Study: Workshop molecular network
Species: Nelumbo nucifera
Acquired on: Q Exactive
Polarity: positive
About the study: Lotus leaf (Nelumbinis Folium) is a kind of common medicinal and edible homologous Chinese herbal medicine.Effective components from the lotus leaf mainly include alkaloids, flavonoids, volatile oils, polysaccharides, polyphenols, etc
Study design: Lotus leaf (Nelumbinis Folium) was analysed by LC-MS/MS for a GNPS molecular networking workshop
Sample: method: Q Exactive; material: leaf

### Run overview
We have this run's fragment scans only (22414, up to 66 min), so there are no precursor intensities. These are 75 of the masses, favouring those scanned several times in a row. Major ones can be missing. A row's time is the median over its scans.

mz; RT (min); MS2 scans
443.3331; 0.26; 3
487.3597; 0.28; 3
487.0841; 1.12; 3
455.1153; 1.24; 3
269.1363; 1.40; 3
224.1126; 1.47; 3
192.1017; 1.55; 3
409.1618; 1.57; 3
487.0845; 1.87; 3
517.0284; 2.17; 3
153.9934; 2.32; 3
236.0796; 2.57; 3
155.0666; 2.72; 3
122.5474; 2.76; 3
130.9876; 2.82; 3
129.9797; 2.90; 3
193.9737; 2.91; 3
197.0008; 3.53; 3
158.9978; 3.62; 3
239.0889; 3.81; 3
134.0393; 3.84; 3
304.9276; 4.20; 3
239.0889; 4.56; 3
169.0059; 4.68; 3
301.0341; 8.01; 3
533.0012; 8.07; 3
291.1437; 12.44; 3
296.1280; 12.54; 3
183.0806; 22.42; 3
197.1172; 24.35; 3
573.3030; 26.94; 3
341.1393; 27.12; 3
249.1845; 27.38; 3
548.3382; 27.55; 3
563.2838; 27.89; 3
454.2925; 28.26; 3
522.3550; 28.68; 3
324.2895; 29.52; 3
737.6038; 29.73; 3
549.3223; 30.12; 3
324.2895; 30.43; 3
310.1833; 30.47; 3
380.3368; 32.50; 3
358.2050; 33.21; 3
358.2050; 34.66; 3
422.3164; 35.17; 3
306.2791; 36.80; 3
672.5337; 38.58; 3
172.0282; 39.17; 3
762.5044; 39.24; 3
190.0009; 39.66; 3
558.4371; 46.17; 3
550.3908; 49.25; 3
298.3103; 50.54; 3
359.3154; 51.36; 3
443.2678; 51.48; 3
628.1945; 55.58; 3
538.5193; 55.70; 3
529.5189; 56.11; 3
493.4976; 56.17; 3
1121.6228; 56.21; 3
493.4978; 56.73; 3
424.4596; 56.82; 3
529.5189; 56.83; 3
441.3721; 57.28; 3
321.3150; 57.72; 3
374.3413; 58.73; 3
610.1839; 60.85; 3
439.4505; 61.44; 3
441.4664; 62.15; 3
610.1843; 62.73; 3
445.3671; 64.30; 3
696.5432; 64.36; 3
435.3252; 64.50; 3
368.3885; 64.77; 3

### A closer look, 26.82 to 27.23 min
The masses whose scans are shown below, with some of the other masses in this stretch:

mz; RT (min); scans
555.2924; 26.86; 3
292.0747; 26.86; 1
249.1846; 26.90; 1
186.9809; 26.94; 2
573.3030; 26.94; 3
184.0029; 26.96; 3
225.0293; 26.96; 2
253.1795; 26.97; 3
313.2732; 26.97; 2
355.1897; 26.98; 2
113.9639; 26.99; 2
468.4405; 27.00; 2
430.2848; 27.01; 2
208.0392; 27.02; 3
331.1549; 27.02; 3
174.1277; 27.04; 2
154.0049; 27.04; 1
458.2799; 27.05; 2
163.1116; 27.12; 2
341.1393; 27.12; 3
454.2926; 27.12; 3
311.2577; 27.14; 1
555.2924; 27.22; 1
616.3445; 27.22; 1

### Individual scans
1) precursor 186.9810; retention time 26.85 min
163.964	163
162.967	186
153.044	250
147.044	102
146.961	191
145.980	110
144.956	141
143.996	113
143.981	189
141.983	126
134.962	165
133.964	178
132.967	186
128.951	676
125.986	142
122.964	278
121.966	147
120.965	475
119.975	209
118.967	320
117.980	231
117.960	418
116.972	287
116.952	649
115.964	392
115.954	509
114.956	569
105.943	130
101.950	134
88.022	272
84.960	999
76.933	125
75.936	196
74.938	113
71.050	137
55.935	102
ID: Reads as inorganic or metal-containing ion.

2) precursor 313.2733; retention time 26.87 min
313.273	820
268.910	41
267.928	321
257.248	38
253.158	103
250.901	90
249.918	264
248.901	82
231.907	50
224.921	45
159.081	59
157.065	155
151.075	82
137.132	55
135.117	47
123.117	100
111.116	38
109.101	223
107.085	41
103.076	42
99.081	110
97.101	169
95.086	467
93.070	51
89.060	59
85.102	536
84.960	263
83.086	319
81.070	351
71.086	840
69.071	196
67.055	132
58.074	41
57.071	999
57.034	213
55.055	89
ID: Likely the lipid MG 16:0 (C19H38O4, [M+H-H2O]+).
Assigned peaks: 55.055: C4H7+ | 57.034: C3H5O+ | 57.071: C4H9+ | 67.055: C5H7+ | 69.071: C5H9+ | 71.086: C5H11+ | 81.070: C6H9+ | 83.086: C6H11+ | 85.102: C6H13+ | 93.070: C7H9+ | 95.086: C7H11+ | 97.101: C7H13+ | 99.081: C6H11O+ | 103.076: C5H11O2+ | 107.085: C8H11+ | 109.101: C8H13+ | 123.117: C9H15+ | 135.117: C10H15+ | 137.132: C10H17+ | 313.273: C19H37O3+ (precursor)

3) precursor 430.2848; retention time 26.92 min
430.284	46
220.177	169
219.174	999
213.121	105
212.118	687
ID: Ion formula probably C28H36N3O+.
Chance of each structure for C28H35N3O [M+H]+: 13% CC(C)(C)c1cc(CNC(=Nc2ccccc2)Nc2ccccc2)cc(C(C)(C)C)c1O (in silico) | 87% not listed
Assigned peaks: 212.118: C13H14N3+ | 219.174: C15H23O+ | 430.284: C28H36N3O+ (precursor)

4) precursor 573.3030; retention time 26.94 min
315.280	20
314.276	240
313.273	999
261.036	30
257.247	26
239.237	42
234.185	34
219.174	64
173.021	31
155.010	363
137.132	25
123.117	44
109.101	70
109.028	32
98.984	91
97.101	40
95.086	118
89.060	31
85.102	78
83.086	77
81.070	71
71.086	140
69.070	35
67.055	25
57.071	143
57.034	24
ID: Composition C25H50O12P+; not identified further.

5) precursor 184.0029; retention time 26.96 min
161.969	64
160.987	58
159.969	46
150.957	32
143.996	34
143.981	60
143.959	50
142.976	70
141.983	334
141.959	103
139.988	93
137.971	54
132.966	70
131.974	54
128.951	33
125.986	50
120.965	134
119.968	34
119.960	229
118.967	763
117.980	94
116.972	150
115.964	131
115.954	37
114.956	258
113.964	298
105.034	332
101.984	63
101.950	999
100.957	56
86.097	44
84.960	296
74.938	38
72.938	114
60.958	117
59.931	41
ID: Reads as inorganic or metal-containing ion.

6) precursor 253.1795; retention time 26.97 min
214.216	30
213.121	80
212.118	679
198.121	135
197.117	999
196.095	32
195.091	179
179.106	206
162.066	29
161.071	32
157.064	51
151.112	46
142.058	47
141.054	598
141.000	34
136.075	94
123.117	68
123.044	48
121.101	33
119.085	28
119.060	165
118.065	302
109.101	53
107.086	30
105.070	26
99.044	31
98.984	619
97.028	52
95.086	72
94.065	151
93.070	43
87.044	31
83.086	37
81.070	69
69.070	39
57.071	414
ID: Likely formula C15H24O3 ([M+H]+, ion C15H25O3+). Some main peaks are unassigned, so the spectrum may be mixed.

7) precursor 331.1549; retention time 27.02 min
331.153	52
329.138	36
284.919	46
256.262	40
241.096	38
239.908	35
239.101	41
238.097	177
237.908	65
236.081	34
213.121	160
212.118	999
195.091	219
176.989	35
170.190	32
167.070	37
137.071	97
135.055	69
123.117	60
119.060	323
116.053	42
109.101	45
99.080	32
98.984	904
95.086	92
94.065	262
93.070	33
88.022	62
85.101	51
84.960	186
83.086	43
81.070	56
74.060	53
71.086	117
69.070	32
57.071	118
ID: Ion formula probably C20H19N4O+. Likely class: Benzene and substituted derivatives.
Chance of each structure for C20H18N4O [M+H]+: 34% 1-(N,N'-diphenylcarbamimidoyl)-3-phenylurea, O=C(NC(=Nc1ccccc1)Nc1ccccc1)Nc1ccccc1 | 66% not listed
Assigned peaks: 57.071: C4H9+ | 71.086: C5H11+ | 74.060: C3H8NO+ | 81.070: C6H9+ | 83.086: C6H11+ | 94.065: C6H8N+ | 95.086: C7H11+ | 109.101: C8H13+ | 119.060: C7H7N2+ | 135.055: C7H7N2O+ | 137.071: C7H9N2O+ | 195.091: C13H11N2+ | 212.118: C13H14N3+ | 238.097: C14H12N3O+ | 331.153: C20H19N4O+ (precursor)

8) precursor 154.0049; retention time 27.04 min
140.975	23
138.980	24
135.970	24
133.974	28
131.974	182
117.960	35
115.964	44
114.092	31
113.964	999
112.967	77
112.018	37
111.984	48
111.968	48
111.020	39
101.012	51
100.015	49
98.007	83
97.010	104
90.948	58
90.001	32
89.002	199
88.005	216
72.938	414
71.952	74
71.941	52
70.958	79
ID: Reads as inorganic or metal-containing ion.

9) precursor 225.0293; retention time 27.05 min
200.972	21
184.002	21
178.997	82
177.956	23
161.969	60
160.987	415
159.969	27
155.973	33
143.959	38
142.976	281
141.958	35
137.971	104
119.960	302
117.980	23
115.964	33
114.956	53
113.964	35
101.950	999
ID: Reads as inorganic or metal-containing ion.

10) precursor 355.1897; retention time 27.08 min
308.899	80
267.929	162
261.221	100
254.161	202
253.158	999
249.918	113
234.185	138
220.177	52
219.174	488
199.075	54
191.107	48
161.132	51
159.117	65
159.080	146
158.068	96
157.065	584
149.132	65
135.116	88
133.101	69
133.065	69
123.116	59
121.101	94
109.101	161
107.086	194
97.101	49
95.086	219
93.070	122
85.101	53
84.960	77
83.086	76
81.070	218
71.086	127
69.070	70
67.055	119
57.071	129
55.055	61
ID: Likely formula C22H26O4 ([M+H]+, ion C22H27O4+).
Chance of each structure for C22H26O4 [M+H]+: 13% CC(=O)Oc1ccc2c(c1)C=CC1C2CCC2(C)C(OC(C)=O)CCC12 (in silico) | 87% not listed
Assigned peaks: 55.055: C4H7+ | 57.071: C4H9+ | 67.055: C5H7+ | 69.070: C5H9+ | 71.086: C5H11+ | 81.070: C6H9+ | 83.086: C6H11+ | 85.101: C6H13+ | 93.070: C7H9+ | 95.086: C7H11+ | 97.101: C7H13+ | 107.086: C8H11+ | 109.101: C8H13+ | 121.101: C9H13+ | 123.116: C9H15+ | 133.065: C9H9O+ | 133.101: C10H13+ | 135.116: C10H15+ | 149.132: C11H17+ | 157.065: C11H9O+ | 159.080: C11H11O+ | 159.117: C12H15+ | 161.132: C12H17+ | 191.107: C12H15O2+ | 199.075: C13H11O2+ | 219.174: C15H23O+

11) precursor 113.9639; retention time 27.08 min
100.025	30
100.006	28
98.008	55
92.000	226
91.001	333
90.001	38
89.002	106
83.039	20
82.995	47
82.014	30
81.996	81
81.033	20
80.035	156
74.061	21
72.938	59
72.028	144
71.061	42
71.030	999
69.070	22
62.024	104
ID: Likely iron adduct ion: FeC2H4NO+. A better scan would help confirm this.

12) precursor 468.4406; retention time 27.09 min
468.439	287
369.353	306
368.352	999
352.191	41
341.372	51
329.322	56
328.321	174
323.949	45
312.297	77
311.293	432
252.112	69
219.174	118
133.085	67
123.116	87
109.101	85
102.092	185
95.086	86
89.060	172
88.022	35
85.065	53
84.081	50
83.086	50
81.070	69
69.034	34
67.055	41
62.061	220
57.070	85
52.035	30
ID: Composition C29H58NO3+; not identified further.

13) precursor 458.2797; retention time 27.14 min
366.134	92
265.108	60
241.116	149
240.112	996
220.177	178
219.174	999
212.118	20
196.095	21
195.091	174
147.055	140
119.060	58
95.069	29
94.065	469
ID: Low-mass fragments fit 147.055 C8H7N2O+, 119.060 C7H7N2+, 94.065 C6H8N+.

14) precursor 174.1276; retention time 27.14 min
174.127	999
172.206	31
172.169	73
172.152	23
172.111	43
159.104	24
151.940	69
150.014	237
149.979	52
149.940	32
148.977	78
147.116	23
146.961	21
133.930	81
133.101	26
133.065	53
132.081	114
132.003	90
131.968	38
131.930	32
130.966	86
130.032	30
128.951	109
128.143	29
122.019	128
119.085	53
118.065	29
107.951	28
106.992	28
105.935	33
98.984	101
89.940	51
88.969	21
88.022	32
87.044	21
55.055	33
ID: Ion formula probably C12H16N+. Possibly formed in the source.

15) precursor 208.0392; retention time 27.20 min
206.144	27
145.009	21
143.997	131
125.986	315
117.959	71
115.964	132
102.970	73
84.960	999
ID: Likely calcium adduct ion: CaC7H10N3O2+.

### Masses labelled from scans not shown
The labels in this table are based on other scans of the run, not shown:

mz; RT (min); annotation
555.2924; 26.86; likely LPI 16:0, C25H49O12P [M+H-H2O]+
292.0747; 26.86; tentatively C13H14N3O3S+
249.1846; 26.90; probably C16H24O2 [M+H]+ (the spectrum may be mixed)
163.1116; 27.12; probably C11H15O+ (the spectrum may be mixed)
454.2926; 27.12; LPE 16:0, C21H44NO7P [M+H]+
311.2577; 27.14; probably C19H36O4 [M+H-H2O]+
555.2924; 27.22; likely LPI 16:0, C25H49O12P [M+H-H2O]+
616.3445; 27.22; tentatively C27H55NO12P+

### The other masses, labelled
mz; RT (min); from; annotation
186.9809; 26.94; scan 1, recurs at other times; probably an inorganic or metal-containing ion (perhaps background, or a peak's tail)
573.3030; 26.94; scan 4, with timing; probably [M+H]+ of the molecule that gives 555.2924 (likely LPI 16:0)
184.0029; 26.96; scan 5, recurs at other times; probably an inorganic or metal-containing ion (perhaps background, or a peak's tail)
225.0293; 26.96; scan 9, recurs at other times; probably an inorganic or metal-containing ion (perhaps background, or a peak's tail)
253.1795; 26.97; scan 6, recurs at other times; probably C15H24O3 [M+H]+ (the spectrum may be mixed) (perhaps background, or a peak's tail)
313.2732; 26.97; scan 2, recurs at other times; likely MG 16:0, C19H38O4 [M+H-H2O]+ (perhaps background, or a peak's tail)
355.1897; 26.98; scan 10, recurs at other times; probably C22H26O4 [M+H]+ (perhaps background, or a peak's tail)
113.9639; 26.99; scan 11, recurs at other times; probably an iron adduct ion (perhaps background, or a peak's tail)
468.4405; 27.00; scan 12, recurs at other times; probably C29H58NO3+ (perhaps background, or a peak's tail)
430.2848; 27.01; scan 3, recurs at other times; tentatively C28H36N3O+ (perhaps background, or a peak's tail)
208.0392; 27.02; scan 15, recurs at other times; probably a calcium adduct ion (perhaps background, or a peak's tail)
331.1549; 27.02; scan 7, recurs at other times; tentatively C20H19N4O+ (perhaps background, or a peak's tail)
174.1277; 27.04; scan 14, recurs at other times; tentatively C12H16N+ (perhaps background, or a peak's tail)
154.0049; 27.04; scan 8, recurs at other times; probably an inorganic or metal-containing ion (perhaps background, or a peak's tail)
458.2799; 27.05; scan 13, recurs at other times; not assigned (perhaps background, or a peak's tail)
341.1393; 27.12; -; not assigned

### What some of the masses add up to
- At 26.86 min, 2 masses probably come from one molecule, likely LPI 16:0 (C25H49O12P): 555.2924 [M+H-H2O]+ and 573.3030 [M+H]+.